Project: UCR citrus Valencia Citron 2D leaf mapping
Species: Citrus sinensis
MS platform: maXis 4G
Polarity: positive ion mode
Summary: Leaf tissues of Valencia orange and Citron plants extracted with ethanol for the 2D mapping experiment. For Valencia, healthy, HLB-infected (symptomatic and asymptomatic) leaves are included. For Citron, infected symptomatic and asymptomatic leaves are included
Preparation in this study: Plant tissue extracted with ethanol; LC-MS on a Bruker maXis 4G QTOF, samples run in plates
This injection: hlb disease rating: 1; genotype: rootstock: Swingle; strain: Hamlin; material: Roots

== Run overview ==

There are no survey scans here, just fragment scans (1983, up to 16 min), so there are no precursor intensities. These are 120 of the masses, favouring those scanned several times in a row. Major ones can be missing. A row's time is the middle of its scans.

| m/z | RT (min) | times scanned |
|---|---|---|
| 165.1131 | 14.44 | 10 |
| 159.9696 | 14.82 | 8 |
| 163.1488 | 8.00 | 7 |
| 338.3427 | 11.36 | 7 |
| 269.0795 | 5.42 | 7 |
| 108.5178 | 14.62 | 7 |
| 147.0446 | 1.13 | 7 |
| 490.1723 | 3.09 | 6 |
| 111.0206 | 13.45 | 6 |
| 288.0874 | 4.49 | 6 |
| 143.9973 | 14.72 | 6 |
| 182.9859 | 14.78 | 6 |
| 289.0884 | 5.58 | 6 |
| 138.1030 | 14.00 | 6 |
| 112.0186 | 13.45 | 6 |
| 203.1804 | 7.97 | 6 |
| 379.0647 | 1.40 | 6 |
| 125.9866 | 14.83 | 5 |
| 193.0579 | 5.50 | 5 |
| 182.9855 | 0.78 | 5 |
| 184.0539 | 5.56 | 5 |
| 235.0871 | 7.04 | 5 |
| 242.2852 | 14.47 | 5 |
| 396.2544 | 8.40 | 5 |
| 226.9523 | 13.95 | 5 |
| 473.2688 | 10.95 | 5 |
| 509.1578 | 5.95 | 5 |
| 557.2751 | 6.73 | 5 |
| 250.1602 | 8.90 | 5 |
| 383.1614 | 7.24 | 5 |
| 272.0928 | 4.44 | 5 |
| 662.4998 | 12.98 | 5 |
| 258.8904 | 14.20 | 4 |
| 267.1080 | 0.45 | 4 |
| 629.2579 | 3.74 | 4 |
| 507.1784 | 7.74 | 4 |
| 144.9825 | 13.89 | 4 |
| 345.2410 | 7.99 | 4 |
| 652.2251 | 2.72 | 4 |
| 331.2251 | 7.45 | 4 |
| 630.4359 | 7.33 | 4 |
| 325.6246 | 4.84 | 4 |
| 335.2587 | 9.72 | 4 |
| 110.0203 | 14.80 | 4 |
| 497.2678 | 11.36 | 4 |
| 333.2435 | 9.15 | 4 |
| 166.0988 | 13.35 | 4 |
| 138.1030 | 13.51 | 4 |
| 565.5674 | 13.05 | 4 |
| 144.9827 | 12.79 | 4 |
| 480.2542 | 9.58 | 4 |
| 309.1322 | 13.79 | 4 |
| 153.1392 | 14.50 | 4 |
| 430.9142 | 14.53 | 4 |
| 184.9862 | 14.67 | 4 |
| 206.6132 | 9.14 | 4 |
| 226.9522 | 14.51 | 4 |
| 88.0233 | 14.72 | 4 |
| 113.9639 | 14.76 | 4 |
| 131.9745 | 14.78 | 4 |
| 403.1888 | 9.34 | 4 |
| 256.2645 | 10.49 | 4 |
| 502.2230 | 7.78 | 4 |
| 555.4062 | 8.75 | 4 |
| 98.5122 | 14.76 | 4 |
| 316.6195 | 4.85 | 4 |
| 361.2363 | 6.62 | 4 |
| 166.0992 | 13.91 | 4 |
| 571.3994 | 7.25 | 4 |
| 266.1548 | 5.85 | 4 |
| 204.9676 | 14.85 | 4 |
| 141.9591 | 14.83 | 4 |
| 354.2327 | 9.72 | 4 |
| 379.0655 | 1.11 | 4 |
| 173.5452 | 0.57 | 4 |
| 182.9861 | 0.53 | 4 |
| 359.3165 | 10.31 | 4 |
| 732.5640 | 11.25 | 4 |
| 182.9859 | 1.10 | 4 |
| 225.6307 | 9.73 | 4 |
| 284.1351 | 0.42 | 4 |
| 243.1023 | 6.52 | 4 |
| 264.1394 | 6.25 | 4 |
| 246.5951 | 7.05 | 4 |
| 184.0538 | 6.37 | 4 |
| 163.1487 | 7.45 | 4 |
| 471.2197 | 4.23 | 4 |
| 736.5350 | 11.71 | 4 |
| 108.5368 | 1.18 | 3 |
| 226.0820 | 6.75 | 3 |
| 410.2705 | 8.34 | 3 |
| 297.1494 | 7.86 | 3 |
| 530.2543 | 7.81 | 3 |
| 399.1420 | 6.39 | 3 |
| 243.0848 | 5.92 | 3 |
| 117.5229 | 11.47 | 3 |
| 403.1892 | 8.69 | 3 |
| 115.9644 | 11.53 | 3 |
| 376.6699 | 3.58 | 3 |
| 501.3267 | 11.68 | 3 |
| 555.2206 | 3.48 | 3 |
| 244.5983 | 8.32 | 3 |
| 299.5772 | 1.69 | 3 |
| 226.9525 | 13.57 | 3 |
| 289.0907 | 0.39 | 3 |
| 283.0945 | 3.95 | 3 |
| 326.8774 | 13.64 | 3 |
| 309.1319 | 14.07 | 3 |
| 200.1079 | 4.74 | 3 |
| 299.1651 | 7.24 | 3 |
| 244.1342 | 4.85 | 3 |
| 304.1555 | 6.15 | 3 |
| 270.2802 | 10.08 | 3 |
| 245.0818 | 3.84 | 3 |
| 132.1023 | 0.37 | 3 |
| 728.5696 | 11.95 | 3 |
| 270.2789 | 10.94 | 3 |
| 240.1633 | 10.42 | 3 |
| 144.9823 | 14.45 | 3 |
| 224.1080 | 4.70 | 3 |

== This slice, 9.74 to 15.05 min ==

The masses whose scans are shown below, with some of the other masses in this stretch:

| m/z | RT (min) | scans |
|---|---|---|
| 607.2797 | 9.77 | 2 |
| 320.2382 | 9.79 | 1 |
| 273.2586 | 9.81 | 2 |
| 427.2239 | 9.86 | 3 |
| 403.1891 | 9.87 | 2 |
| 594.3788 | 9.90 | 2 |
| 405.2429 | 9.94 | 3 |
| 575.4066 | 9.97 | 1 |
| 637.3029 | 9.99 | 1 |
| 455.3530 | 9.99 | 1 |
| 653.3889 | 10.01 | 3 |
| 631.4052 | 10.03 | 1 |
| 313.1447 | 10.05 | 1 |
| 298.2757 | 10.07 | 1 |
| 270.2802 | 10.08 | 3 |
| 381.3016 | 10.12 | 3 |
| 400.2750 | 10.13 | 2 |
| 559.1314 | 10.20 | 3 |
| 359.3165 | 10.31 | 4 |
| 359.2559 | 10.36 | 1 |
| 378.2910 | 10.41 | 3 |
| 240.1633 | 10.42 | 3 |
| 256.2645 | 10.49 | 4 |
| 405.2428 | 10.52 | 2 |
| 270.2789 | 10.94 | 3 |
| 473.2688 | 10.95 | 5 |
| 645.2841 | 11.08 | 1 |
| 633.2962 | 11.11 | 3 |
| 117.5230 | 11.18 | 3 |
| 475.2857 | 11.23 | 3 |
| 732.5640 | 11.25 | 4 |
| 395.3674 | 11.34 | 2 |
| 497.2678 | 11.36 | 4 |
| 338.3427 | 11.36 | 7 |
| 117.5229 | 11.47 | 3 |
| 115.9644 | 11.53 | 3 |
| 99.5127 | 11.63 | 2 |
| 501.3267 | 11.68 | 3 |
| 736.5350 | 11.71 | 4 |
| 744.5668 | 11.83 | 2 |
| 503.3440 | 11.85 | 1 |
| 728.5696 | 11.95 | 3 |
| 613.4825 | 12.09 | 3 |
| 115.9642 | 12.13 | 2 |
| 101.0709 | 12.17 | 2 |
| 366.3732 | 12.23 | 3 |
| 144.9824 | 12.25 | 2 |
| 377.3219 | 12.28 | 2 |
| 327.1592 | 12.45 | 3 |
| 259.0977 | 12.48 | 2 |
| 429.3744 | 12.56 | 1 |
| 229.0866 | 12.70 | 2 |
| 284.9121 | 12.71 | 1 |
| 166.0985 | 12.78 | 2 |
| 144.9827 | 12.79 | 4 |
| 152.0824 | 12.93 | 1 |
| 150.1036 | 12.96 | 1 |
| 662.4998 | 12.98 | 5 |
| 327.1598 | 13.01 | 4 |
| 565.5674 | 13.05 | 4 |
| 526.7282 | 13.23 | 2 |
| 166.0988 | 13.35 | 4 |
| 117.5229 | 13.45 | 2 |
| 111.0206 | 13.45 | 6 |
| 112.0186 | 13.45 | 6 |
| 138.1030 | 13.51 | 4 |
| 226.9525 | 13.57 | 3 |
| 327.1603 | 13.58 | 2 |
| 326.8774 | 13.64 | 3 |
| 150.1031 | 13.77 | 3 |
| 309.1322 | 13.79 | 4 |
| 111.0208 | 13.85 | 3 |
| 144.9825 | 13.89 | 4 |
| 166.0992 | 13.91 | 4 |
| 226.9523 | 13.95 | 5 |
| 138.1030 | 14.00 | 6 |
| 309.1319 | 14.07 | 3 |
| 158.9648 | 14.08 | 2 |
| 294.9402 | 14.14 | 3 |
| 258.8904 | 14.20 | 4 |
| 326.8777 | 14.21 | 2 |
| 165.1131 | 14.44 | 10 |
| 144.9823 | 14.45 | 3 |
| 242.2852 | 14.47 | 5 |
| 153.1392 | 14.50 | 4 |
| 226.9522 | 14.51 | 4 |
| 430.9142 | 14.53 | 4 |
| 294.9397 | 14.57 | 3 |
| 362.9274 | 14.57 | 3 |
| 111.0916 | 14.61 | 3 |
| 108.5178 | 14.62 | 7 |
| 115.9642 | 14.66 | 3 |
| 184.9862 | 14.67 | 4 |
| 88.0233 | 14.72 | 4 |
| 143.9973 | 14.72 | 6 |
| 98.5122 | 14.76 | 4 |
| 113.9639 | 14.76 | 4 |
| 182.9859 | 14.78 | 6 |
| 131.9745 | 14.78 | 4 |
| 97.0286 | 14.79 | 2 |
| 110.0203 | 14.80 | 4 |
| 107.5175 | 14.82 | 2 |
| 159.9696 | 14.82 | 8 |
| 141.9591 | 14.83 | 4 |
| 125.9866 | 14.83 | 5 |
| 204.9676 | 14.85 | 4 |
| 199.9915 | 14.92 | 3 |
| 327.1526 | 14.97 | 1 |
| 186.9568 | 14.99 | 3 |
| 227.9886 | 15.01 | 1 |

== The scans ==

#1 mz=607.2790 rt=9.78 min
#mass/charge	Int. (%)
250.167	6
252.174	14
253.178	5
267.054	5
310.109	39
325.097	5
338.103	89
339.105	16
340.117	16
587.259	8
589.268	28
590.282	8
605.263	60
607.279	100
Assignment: Neutral losses: H2O to 589.268. Tentative composition C37H39N2O6+. Confidence 0.74.

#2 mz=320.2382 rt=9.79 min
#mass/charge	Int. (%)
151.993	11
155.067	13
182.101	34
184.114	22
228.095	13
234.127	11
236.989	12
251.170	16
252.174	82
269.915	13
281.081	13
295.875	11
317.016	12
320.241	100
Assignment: Neutral losses: C5H8 to 252.174. No formula scored well. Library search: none.

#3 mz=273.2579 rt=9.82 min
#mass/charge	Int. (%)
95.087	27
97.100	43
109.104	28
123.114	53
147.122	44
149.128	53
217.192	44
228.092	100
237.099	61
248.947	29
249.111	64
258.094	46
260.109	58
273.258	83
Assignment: Composition C20H33+; not identified further. This scan alone may not settle the call. Some main peaks are unassigned, so the spectrum may be mixed.

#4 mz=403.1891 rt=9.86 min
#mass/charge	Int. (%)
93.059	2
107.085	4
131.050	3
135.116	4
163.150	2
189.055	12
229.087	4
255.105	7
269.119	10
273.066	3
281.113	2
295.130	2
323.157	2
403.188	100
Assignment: Tentative composition C24H28NaO4+. Another ion of the same compound would help confirm this.

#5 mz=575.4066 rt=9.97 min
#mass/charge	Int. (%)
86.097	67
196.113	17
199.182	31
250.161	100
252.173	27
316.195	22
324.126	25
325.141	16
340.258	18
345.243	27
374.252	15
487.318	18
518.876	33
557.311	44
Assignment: Fragments with one fitting formula: 86.097 C5H12N+. No formula scored well. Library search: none.

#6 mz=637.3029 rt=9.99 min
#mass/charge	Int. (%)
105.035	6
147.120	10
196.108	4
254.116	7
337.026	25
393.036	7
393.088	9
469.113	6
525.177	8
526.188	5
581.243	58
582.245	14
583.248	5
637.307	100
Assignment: Neutral losses: C4H8 to 581.243. Tentative composition C23H46N6NaO13+. Confidence 0.69.
Ranked candidates for C23H46N6O13 [M+Na]+: Neomycin, NCC1OC(OC2C(CO)OC(OC3C(O)C(N)CC(N)C3OC3OC(CN)C(O)C(O)C3N)C2O)C(N)C(O)C1O (25%) | none of these (75%)

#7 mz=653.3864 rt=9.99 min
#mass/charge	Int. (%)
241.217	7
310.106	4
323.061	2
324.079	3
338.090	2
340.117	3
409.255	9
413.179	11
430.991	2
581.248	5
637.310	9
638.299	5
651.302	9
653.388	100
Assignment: Tentative composition C33H58NaO11+. This scan alone may not settle the call.

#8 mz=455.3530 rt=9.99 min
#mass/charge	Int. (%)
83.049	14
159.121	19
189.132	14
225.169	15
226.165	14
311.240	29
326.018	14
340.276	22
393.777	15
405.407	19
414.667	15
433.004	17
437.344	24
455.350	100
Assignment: Neutral losses: H2O to 437.344. Tentative composition C30H47O3+. Some main peaks are unassigned, so the spectrum may be mixed.

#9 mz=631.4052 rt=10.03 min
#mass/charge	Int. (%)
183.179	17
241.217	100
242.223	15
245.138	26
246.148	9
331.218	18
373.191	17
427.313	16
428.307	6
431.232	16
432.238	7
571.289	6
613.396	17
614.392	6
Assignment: Neutral losses: H2O to 613.396. C33H59O11+; most likely C33H58O11 as [M+H]+. No structure assigned. Another ion of the same compound would help confirm this. Confidence 0.78.

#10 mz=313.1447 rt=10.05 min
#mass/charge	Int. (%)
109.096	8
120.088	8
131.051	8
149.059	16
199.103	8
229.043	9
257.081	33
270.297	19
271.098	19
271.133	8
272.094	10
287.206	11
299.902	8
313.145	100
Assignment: Neutral losses: C2H2O to 271.133, C3H6 to 271.098, C4H8 to 257.081. Composition C19H21O4+; not identified further. This scan alone may not settle the call.

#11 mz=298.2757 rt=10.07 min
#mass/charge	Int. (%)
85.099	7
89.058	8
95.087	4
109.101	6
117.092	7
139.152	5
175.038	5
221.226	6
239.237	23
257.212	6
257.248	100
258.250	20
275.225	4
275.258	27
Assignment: Tentative composition C18H36NO2+. This scan alone may not settle the call. Confidence 0.88.

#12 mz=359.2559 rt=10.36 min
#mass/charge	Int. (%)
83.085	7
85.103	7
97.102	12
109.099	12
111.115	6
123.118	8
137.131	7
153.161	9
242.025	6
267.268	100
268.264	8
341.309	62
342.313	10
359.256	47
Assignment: Composition C21H36NaO3+; not identified further. Another ion of the same compound would help confirm this. Confidence 0.96.

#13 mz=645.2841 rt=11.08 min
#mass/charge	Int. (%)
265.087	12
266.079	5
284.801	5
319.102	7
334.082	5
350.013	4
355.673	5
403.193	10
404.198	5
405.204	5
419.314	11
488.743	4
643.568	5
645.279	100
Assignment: Composition C39H42NaO7+; not identified further. Another ion of the same compound would help confirm this.

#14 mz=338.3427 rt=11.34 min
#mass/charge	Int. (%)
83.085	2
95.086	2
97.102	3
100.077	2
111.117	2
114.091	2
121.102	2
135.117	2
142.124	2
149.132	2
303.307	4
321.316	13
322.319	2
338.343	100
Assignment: Composition C22H44NO+; not identified further. Confidence 1.00.

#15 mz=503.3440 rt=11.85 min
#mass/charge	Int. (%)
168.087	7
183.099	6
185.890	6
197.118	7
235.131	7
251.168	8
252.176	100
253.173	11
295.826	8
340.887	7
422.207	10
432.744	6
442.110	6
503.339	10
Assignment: Tentative composition C36H43N2+. Confidence 0.58.

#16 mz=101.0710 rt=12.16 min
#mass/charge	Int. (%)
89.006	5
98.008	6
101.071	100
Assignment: Tentative composition C4H9N2O+. This scan alone may not settle the call.

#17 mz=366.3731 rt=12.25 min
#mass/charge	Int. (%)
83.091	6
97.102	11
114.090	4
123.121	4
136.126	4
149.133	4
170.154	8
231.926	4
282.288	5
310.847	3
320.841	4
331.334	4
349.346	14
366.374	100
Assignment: Neutral losses: NH3 to 349.346, H2O + NH3 to 331.334. Tentatively the lipid FA 24:1 amide (C24H47NO, [M+H]+).

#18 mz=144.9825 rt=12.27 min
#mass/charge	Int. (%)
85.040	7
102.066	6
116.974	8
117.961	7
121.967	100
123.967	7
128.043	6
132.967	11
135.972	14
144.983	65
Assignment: Tentative composition C5H2N2NaS+. This scan alone may not settle the call. Some main peaks are unassigned, so the spectrum may be mixed.

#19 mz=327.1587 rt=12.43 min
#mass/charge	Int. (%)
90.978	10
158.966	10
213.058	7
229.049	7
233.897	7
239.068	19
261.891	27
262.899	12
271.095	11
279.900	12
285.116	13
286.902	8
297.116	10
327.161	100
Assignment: Neutral losses: C4H8 to 271.095. Composition C20H23O4+; not identified further. This scan alone may not settle the call.

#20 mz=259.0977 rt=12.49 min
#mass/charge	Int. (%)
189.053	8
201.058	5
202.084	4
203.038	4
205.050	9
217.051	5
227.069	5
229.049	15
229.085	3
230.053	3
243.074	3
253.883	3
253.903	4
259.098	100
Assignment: Neutral losses: CH2O to 229.085, C3H6 to 217.051. Tentative composition C15H15O4+. Confidence 0.84.

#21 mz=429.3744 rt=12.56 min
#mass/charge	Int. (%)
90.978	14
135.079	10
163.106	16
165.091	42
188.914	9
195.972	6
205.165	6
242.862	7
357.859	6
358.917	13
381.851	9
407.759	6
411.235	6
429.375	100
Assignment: Composition C29H49O2+; not identified further. This scan alone may not settle the call.

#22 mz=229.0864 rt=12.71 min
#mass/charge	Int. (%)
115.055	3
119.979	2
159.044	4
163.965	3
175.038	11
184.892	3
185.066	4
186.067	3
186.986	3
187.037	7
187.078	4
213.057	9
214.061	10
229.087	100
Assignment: Composition C14H13O3+; not identified further.

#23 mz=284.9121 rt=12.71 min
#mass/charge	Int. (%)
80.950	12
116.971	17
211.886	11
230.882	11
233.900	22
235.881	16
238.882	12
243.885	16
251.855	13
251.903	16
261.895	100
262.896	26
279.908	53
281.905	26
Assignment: Reads as inorganic or metal-containing ion. This scan alone may not settle the call. Confidence 0.65.

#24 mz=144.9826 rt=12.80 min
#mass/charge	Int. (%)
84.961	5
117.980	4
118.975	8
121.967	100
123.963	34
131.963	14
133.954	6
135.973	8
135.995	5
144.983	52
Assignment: Reads as inorganic or metal-containing ion. Confidence 0.80.

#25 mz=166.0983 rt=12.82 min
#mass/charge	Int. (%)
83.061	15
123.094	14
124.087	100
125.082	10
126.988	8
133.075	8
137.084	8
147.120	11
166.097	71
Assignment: Neutral losses: C2H2O to 124.087. Tentative composition C8H12N3O+. This scan alone may not settle the call. Confidence 0.59.

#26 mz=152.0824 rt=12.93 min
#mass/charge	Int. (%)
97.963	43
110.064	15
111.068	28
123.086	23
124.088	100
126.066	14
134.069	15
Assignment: Neutral losses: CO to 124.088. C7H10N3O+; most likely C7H9N3O as [M+H]+. No structure assigned. This scan alone may not settle the call. Confidence 0.78.
Ranked candidates for C7H9N3O [M+H]+: 7-propan-2-yl-1,2,4-triazacyclohepta-4,5,7-trien-3-one, CC(C)C1=NNC(=O)N=C=C1 (14%) | 5-amino-1-prop-2-enylpyrazole-4-carbaldehyde, C=CCn1ncc(C=O)c1N (10%) | 1,2,4,6-tetrahydropyrazolo[1,5-a][1,3]diazepin-5-one, O=C1CC=CN2NCC=C2N1 (4%) | none of these (72%)

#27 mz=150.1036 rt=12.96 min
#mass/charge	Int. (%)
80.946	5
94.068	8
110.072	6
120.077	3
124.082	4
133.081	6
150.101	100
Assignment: Tentative composition C8H12N3+. This scan alone may not settle the call.

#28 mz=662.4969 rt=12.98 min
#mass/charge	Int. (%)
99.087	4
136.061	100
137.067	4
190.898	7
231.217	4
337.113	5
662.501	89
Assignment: C40H64N5O3+; most likely C40H63N5O3 as [M+H]+. No structure assigned. This scan alone may not settle the call. Confidence 0.70.
Ranked candidates for C40H63N5O3 [M+H]+: adenosylhopane, CC(CCC1OC(n2cnc3c(N)ncnc32)C(O)C1O)C1CCC2(C)C1CCC1(C)C2CCC2C3(C)CCCC(C)(C)C3CCC21C (24%) | CC(CCC1OC(n2cnc3c(N)ncnc32)C(O)C1O)C1CC2CCC3(C)C(CCC4C5(C)CCCC(C)(C)C5CCC43C)C2(C)C1 (18%) | none of these (58%)

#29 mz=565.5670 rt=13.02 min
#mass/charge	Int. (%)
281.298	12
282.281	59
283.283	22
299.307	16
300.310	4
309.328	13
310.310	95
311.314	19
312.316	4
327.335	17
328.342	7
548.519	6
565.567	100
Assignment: Likely N-[2-(hexadecanoylamino)ethyl]octadecanamide, CCCCCCCCCCCCCCCCCC(=O)NCCNC(=O)CCCCCCCCCCCCCCC or a close isomer (C36H72N2O2, [M+H]+). Confidence 0.71.

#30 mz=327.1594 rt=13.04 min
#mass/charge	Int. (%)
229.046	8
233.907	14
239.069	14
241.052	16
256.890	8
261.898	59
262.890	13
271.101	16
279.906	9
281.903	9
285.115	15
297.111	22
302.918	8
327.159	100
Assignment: Tentative composition C20H23O4+.

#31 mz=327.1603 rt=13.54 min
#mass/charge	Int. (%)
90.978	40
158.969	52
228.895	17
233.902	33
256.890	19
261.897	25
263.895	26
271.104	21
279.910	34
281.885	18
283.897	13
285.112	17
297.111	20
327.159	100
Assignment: Neutral losses: C3H6 to 285.112. Tentative composition C20H23O4+. This scan alone may not settle the call. Some main peaks are unassigned, so the spectrum may be mixed.

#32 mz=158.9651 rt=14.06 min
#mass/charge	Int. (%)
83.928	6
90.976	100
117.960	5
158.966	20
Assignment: Reads as salt cluster ion. This scan alone may not settle the call. Confidence 0.95.

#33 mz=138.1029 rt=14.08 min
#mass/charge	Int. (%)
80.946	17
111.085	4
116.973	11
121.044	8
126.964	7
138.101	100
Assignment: Tentative composition C7H12N3+.

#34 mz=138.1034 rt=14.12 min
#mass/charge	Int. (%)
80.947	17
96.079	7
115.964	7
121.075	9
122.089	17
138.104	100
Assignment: Tentative composition C7H12N3+. This scan alone may not settle the call.

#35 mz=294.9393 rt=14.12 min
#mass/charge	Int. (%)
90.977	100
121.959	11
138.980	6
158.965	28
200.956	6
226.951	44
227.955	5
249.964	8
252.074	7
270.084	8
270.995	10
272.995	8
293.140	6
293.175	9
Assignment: Reads as salt cluster ion. Confidence 0.97.

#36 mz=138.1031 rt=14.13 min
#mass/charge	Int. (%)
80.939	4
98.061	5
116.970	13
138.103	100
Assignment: Tentative composition C7H12N3+. This scan alone may not settle the call.

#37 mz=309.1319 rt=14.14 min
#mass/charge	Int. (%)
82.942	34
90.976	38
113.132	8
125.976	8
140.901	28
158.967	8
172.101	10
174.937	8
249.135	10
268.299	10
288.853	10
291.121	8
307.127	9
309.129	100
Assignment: Neutral losses: H2O to 291.121. Fragments with one fitting formula: 113.132 C8H17+. No formula scored well. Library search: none.

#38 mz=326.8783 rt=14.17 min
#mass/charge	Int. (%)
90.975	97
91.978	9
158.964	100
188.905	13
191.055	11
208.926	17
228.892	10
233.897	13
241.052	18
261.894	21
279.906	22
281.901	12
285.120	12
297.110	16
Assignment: Reads as inorganic or metal-containing ion. This scan alone may not settle the call. Confidence 0.74.

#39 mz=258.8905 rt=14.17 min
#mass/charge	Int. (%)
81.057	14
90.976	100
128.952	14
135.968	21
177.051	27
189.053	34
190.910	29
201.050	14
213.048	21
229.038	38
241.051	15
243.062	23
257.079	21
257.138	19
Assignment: Probably not a sample metabolite as such: salt cluster ion, CH5O4Cl2Na3K+. This scan alone may not settle the call. Confidence 0.94.

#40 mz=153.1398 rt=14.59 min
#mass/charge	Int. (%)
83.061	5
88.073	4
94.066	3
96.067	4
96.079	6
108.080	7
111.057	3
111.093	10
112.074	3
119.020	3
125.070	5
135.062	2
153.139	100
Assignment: Neutral losses: C3H6 to 111.093, C3H9N to 94.066. Tentative composition C9H17N2+.

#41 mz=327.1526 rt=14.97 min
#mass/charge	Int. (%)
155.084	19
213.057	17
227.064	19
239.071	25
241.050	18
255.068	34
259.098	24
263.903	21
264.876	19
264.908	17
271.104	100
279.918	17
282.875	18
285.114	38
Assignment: No formula scored well. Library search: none.

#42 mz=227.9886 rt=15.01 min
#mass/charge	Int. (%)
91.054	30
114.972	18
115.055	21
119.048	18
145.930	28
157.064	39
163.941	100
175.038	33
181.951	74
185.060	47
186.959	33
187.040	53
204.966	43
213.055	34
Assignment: No formula scored well. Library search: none.

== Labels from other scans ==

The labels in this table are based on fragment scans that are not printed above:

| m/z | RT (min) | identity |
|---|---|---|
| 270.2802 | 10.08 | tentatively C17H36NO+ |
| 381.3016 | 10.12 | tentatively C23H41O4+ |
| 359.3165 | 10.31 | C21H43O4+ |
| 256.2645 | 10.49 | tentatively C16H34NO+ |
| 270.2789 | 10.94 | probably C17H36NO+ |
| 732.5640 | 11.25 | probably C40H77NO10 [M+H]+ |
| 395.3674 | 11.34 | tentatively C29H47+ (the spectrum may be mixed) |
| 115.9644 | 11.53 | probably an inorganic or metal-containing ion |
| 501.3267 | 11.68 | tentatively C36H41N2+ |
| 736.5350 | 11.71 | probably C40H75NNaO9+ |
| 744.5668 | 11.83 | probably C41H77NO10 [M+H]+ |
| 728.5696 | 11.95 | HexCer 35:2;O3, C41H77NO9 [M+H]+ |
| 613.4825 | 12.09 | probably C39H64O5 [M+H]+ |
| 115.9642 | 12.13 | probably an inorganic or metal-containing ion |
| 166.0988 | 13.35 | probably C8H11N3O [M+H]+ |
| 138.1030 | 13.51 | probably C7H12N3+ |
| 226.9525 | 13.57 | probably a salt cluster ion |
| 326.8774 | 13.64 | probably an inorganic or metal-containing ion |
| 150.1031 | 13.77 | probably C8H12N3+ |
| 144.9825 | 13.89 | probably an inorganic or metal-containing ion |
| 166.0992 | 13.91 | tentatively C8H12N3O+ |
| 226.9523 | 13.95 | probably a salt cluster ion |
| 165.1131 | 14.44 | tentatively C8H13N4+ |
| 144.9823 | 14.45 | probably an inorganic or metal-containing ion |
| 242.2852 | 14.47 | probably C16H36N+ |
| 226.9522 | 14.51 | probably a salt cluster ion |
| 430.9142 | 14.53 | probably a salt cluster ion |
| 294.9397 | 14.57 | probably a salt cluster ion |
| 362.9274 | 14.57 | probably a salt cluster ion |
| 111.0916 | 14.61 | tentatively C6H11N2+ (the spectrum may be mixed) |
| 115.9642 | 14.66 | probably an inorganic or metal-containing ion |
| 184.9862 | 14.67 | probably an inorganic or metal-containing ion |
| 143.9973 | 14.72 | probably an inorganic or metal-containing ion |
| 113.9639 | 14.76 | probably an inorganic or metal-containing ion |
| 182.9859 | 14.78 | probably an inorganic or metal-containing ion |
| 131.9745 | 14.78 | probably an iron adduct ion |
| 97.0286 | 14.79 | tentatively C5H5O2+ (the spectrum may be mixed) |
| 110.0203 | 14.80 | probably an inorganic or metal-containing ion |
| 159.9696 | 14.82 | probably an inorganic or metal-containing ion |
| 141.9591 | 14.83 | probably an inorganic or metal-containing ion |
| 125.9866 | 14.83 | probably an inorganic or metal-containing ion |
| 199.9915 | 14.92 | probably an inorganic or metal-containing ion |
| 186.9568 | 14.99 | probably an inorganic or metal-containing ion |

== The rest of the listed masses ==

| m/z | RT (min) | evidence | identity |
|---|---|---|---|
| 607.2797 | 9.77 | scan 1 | tentatively C37H39N2O6+ |
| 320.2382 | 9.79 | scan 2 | unlabelled |
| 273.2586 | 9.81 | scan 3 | probably C20H33+ (the spectrum may be mixed) |
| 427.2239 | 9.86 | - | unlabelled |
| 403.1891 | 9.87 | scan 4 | tentatively C24H28NaO4+ |
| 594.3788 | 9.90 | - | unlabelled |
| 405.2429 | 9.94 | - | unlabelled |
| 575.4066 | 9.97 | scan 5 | unlabelled |
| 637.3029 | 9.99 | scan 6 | tentatively C23H46N6NaO13+ |
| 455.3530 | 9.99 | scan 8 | tentatively C30H47O3+ (the spectrum may be mixed) |
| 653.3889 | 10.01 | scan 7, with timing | probably [M+Na]+ of the molecule that gives 631.4052 (C33H58O11) |
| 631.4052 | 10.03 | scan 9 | probably C33H58O11 [M+H]+ |
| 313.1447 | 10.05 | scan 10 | probably C19H21O4+ |
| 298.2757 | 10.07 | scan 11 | tentatively C18H36NO2+ |
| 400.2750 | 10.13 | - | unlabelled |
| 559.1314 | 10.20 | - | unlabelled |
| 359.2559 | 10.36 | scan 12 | probably C21H36NaO3+ |
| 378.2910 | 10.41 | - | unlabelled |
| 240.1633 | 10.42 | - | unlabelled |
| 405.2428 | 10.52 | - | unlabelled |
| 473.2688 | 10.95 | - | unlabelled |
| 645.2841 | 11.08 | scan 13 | probably C39H42NaO7+ |
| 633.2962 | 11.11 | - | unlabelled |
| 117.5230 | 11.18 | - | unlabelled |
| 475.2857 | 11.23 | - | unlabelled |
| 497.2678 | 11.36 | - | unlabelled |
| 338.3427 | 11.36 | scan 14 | C22H44NO+ |
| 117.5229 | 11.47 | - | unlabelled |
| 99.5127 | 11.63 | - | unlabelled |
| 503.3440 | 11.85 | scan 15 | tentatively C36H43N2+ |
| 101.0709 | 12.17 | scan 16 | tentatively C4H9N2O+ |
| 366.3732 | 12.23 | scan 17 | tentatively FA 24:1 amide, C24H47NO [M+H]+, usually a lab contaminant |
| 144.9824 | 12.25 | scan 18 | tentatively C5H2N2NaS+ (the spectrum may be mixed) |
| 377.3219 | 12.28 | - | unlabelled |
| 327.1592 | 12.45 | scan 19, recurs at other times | probably C20H23O4+ (perhaps background, or a peak's tail) |
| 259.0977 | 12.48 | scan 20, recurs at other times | tentatively C15H15O4+ (perhaps background, or a peak's tail) |
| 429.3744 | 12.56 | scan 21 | probably C29H49O2+ |
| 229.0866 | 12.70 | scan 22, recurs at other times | probably C14H13O3+ (perhaps background, or a peak's tail) |
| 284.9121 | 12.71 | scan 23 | probably an inorganic or metal-containing ion |
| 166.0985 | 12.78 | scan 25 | tentatively C8H12N3O+ |
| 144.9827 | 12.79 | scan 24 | probably an inorganic or metal-containing ion |
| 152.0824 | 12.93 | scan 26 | probably C7H9N3O [M+H]+ |
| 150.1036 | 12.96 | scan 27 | tentatively C8H12N3+ |
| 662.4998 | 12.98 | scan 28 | probably C40H63N5O3 [M+H]+ |
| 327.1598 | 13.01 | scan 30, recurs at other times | tentatively C20H23O4+ (perhaps background, or a peak's tail) |
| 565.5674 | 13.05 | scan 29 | likely N-[2-(hexadecanoylamino)ethyl]octadecanamide or an isomer, C36H72N2O2 [M+H]+, usually a lab contaminant |
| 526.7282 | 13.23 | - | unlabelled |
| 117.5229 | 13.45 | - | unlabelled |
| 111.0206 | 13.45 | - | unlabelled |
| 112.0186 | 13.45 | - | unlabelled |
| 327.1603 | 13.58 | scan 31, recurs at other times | tentatively C20H23O4+ (the spectrum may be mixed) (perhaps background, or a peak's tail) |
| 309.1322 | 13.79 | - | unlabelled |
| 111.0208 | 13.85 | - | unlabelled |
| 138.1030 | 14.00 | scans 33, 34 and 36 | tentatively C7H12N3+ |
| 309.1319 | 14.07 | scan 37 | unlabelled |
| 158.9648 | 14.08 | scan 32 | probably a salt cluster ion |
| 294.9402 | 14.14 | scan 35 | probably a salt cluster ion |
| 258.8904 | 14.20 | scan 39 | probably a salt cluster ion |
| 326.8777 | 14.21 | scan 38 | probably an inorganic or metal-containing ion |
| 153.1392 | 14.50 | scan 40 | tentatively C9H17N2+ |
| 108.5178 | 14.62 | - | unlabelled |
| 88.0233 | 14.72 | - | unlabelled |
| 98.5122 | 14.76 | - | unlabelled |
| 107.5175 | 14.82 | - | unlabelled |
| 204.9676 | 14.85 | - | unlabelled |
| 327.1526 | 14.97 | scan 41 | unlabelled |
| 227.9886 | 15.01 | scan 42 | unlabelled |

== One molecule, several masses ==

- At 10.03 min, 2 masses probably come from one molecule, C33H58O11: 631.4052 [M+H]+ and 653.3889 [M+Na]+.